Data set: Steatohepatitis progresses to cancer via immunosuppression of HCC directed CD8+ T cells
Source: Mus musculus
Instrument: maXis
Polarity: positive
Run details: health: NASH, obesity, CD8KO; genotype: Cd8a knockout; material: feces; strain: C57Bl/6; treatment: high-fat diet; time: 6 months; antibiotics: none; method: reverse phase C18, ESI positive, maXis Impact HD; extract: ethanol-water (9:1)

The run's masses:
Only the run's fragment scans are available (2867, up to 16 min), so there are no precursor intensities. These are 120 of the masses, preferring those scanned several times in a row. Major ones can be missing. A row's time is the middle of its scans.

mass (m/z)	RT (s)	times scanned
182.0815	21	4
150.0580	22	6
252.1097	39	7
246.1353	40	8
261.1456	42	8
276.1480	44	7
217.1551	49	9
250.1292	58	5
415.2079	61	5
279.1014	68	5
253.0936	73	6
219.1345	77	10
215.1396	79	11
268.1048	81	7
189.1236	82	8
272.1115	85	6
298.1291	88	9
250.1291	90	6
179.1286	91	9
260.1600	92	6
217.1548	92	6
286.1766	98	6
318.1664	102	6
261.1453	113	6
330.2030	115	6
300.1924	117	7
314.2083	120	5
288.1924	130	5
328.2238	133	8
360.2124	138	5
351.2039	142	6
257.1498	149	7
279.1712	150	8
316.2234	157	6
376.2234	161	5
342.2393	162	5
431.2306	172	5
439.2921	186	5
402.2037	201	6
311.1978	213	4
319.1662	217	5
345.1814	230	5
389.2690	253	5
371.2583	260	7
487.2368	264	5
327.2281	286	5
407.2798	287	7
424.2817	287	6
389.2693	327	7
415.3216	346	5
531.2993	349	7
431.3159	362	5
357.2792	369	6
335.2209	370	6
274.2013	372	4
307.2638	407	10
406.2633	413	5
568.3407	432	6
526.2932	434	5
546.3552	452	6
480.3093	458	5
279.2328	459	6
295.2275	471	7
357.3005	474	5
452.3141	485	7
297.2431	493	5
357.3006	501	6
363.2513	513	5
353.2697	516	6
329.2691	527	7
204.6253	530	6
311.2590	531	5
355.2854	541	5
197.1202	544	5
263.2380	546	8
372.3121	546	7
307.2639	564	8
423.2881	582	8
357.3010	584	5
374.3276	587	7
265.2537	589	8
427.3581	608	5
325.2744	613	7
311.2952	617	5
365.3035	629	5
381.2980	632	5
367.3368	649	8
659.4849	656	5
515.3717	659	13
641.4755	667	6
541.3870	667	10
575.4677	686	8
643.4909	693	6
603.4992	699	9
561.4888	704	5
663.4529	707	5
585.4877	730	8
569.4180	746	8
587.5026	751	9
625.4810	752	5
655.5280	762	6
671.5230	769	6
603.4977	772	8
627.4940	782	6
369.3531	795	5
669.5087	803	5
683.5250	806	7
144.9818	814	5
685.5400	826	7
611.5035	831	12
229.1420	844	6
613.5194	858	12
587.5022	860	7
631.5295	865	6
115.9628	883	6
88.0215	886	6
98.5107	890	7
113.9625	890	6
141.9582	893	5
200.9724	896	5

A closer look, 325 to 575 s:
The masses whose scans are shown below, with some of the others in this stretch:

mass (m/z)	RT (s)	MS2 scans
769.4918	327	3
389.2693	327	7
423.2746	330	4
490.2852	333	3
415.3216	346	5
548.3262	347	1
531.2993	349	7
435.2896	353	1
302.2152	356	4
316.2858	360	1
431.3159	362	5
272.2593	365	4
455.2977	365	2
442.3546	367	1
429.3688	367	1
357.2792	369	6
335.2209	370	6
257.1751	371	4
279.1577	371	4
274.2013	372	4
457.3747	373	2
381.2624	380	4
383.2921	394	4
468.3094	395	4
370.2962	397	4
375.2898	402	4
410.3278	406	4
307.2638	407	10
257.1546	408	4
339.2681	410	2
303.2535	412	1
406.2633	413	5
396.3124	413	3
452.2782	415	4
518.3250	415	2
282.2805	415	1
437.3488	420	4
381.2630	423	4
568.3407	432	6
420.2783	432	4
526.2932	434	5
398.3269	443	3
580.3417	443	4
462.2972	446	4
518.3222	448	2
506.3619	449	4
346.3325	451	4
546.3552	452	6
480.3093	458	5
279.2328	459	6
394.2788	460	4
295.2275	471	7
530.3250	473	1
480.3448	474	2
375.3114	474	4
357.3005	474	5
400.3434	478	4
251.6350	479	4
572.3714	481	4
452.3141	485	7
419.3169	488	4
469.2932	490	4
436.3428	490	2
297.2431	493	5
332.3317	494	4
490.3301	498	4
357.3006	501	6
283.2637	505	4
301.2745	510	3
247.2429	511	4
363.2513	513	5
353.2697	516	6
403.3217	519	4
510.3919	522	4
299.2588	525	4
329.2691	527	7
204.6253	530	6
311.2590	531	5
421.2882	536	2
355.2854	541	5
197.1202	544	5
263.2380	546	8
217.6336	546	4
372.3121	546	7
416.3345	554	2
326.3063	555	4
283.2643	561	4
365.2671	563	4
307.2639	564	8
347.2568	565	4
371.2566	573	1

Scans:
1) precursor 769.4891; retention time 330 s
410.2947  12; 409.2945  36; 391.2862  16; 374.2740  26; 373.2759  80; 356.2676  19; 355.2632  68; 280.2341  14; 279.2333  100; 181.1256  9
Unassigned.

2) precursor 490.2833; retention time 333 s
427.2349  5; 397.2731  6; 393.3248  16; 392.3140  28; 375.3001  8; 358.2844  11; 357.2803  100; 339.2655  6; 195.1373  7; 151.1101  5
Tentative composition C24H44NO7S+. Class: Steroids and steroid derivatives.
Assigned peaks:
151.1101 = C10H15O+
195.1373 = C12H19O2+
357.2803 = C21H41O2S+
392.3140 = C24H42NO3+ loss of H2O4S
397.2731 = C23H41O3S+ loss of CH3NO4

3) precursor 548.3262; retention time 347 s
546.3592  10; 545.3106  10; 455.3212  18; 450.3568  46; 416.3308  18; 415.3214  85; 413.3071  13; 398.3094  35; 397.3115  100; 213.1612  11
The ion is C27H50NO8S+. Class: Steroids and steroid derivatives.
Assigned peaks:
397.3115 = C24H45O2S+
398.3094 = C23H44NO2S+
413.3071 = C24H45O3S+
415.3214 = C24H47O3S+
450.3568 = C27H48NO4+ loss of H2O4S
455.3212 = C25H45NO6+•

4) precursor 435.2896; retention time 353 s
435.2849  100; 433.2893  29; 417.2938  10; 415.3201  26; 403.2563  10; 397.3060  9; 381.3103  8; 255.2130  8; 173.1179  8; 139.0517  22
Unknown.

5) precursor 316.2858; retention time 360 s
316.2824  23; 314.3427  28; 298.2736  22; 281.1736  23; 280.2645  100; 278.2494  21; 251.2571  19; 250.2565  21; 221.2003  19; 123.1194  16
Tentative composition C18H38NO3+. Much of the strong signal is not assigned to this ion.

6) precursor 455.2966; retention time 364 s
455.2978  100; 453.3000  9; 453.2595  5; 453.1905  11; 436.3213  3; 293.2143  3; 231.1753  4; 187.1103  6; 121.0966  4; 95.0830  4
Fragments with one fitting formula: 121.0966 C4H13N2O2+.

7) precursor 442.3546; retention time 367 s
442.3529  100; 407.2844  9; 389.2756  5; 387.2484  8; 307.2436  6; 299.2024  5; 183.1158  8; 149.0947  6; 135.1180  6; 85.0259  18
Tentative composition C25H48NO5+. A better scan would help confirm this.

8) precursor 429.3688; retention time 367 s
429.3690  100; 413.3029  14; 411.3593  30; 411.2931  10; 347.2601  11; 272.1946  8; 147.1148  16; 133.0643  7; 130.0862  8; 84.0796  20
Tentative composition C24H49N2O4+. A better scan would help confirm this.

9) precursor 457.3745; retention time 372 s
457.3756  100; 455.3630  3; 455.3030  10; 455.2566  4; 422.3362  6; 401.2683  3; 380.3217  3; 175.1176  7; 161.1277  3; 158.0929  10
Losses from the precursor: H2O + NH3 to 422.3362.

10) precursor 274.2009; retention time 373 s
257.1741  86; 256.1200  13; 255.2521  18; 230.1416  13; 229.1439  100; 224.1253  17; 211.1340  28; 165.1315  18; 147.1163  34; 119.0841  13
Tentative composition C14H28NO4+.

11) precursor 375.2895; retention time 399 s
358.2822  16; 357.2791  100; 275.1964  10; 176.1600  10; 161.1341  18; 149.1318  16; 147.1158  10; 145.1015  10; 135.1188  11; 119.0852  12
The ion is C24H39O3+. Class: Steroids and steroid derivatives.
Assigned peaks:
119.0852 = C9H11+
145.1015 = C11H13+
147.1158 = C11H15+
149.1318 = C11H17+
357.2791 = C24H37O2+ loss of H2O

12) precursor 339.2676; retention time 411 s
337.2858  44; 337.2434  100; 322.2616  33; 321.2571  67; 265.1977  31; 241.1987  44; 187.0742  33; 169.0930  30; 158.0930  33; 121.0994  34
No annotation.

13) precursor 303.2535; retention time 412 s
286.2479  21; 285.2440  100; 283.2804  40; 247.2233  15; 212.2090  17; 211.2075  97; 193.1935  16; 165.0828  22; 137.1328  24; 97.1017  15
The ion is C17H35O4+.

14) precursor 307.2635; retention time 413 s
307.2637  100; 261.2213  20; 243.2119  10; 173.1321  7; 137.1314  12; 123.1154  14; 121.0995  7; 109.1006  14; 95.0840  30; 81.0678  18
The ion is C20H35O2+. A better scan would help confirm this.

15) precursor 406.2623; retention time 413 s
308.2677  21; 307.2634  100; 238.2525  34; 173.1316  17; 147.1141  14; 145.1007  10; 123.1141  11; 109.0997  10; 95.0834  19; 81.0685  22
Tentative composition C20H40NO5S+. A better scan would help confirm this.
Assigned peaks:
109.0997 = C8H13+
145.1007 = C11H13+
173.1316 = C13H17+
238.2525 = C16H32N+
307.2634 = C20H35O2+

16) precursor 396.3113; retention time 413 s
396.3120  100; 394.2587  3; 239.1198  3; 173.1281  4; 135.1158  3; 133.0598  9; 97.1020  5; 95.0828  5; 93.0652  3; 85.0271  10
Fragments with one fitting formula: 135.1158 C10H15+.

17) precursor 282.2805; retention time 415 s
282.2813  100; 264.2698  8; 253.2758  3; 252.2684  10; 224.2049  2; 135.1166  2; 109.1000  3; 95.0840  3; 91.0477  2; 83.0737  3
Losses from the precursor: CH2O to 252.2684.

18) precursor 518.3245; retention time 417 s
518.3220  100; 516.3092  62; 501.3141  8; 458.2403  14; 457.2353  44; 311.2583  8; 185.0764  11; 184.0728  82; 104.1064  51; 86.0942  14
Tentatively the lipid LPC 18:3 (C26H48NO7P, [M+H]+).

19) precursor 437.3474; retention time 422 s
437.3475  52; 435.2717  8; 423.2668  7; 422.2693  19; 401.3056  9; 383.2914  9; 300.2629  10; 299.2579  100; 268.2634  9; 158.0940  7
Probably FA 18:2 amide of arginine, C24H44N4O3, as [M+H]+. A better scan would help confirm this.
Assigned peaks:
268.2634 = C17H34NO+
299.2579 = C18H35O3+
437.3475 = precursor

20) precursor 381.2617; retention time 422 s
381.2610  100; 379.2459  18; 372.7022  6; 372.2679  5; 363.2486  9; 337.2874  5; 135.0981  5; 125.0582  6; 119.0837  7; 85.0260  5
Losses from the precursor: H2O to 363.2486.

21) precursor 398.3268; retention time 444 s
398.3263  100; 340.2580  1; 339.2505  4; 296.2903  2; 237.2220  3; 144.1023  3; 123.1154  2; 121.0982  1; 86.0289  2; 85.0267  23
Level 3: CAR 16:1 | C23H43NO4 | [M+H]+.
Assigned peaks:
123.1154 = C9H15+
339.2505 = C20H35O4+ loss of C3H9N
398.3263 = precursor

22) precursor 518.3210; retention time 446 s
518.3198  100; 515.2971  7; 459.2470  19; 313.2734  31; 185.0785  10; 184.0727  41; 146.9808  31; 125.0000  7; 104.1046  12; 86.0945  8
The ion is C24H50NNaO7P+. Class: Glycerophospholipids.
Assigned peaks:
146.9808 = C2H5NaO4P+
313.2734 = C19H37O3+
459.2470 = C21H41NaO7P+ loss of C3H9N
518.3198 = precursor

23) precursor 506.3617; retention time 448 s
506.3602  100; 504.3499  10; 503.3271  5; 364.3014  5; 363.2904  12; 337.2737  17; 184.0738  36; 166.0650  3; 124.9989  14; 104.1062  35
Ion C26H53NO6P+, likely [M+H]+ of C26H52NO6P; structure open. Class: Glycerophospholipids.
Assigned peaks:
104.1062 = C5H14NO+
124.9989 = C2H6O4P+
166.0650 = C12H8N+
337.2737 = C21H37O3+
506.3602 = precursor

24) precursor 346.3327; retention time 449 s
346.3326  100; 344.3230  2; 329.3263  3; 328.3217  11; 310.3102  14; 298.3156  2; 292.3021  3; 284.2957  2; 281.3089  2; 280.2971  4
Losses from the precursor: 2 H2O to 310.3102.

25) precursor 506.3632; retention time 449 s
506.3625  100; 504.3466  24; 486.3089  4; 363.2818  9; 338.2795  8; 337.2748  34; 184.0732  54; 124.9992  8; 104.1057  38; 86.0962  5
Fragments with one fitting formula: 104.1057 C5H14NO+, 86.0962 C5H12N+. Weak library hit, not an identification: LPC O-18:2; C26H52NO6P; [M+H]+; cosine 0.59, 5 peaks.

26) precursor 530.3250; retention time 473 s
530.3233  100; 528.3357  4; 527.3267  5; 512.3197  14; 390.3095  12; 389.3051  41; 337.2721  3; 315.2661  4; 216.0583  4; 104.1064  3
The ion is C27H49NO7P+. Class: Glycerophospholipids.
Assigned peaks:
104.1064 = C5H14NO+
315.2661 = C22H35O+
337.2721 = C21H37O3+
389.3051 = C25H41O3+
530.3233 = precursor

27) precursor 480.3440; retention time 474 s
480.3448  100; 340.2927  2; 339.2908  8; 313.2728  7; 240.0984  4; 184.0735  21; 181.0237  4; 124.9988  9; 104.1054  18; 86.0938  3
Ion C24H51NO6P+, likely [M+H]+ of C24H50NO6P; structure open. Class: Glycerophospholipids.
Assigned peaks:
124.9988 = C2H6O4P+
184.0735 = C5H15NO4P+
240.0984 = C8H19NO5P+
313.2728 = C19H37O3+
480.3448 = precursor

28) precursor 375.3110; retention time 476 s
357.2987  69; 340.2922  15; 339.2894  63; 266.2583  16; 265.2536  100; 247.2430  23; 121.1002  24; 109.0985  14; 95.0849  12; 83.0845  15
Tentative composition C21H43O5+. A better scan would help confirm this.

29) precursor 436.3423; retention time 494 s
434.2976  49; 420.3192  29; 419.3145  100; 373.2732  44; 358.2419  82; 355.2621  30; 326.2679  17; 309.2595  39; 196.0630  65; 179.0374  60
Ion C26H46NO4+, likely [M+NH4]+ of C26H42O4; structure open.

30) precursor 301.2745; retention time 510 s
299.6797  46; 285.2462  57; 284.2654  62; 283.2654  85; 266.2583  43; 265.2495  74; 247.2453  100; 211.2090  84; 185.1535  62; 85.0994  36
Tentative composition C18H37O3+. Much of the strong signal is not assigned to this ion.

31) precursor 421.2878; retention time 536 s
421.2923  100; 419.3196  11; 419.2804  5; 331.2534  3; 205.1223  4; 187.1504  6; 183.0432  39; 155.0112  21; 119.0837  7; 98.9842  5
Unassigned.

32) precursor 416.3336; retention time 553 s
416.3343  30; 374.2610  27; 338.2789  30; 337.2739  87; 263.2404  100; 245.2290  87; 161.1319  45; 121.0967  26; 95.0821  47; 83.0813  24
Fragments with one fitting formula: 161.1319 C12H17+, 121.0967 C4H13N2O2+.

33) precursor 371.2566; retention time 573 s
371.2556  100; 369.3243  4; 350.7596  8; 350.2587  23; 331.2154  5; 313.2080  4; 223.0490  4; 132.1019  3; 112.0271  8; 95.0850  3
Fragments with one fitting formula: 132.1019 C6H14NO2+, 95.0850 C7H11+.

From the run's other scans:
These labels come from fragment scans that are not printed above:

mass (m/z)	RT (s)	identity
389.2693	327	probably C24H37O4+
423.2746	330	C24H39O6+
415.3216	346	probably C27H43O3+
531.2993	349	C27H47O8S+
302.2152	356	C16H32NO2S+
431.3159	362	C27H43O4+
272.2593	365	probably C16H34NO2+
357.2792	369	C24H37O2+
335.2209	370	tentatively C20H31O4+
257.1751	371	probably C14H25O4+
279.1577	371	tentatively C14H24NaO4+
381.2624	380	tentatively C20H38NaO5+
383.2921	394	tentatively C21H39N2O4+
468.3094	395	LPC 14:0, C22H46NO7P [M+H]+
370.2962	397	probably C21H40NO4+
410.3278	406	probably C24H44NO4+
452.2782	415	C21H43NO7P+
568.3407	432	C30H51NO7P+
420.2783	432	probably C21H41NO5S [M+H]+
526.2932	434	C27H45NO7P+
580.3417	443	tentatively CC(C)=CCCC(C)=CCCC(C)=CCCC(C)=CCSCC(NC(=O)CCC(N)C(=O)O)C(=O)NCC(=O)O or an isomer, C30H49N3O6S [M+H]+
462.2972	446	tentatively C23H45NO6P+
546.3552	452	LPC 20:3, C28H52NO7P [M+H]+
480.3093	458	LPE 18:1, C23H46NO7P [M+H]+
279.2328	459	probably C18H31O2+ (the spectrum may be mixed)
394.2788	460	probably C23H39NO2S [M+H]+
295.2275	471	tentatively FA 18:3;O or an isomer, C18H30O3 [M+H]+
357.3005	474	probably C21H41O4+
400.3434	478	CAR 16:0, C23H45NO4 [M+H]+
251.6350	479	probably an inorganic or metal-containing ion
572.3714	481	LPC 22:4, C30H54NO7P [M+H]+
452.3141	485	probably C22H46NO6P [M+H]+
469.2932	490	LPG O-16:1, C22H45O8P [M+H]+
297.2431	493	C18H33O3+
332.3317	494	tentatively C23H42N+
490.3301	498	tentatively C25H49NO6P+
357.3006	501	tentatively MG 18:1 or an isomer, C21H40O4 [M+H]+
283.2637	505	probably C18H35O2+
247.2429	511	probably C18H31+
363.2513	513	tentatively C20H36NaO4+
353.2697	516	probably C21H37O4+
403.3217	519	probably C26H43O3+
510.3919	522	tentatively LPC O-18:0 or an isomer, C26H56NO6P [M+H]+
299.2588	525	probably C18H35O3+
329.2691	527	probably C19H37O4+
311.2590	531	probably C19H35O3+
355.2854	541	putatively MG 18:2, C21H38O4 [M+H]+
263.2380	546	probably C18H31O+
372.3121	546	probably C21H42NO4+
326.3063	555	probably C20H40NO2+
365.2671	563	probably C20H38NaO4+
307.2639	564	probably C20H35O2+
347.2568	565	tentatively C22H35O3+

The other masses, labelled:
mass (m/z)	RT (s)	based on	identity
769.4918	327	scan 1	unassigned
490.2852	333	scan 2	tentatively C24H44NO7S+
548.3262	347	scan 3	C27H50NO8S+
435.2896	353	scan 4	unassigned
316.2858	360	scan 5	tentatively C18H38NO3+ (the spectrum may be mixed)
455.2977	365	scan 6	unassigned
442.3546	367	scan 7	tentatively C25H48NO5+
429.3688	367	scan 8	tentatively C24H49N2O4+
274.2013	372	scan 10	tentatively C14H28NO4+
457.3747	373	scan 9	unassigned
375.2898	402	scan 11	C24H39O3+
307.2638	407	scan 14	probably C20H35O2+
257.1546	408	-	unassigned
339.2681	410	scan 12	unassigned
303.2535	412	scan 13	probably C17H35O4+
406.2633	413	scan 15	tentatively C20H40NO5S+
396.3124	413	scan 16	unassigned
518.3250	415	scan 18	tentatively LPC 18:3, C26H48NO7P [M+H]+
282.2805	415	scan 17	unassigned
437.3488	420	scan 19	likely FA 18:2 amide of arginine, C24H44N4O3 [M+H]+
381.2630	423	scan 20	unassigned
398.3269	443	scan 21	CAR 16:1, C23H43NO4 [M+H]+
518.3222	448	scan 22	C24H50NNaO7P+
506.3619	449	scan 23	probably C26H52NO6P [M+H]+
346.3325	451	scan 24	unassigned
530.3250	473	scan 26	C27H49NO7P+
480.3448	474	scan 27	probably C24H50NO6P [M+H]+
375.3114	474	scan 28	tentatively C21H43O5+
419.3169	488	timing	probably [M+H]+ of the molecule that gives 436.3428 (C26H42O4)
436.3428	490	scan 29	probably C26H42O4 [M+NH4]+
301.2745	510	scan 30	tentatively C18H37O3+ (the spectrum may be mixed)
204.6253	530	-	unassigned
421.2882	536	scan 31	unassigned
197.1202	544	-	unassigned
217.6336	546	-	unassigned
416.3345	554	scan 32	unassigned
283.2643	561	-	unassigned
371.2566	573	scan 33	unassigned

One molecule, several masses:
- At 490 s, 2 masses probably come from one molecule, C26H42O4: 436.3428 [M+NH4]+ and 419.3169 [M+H]+.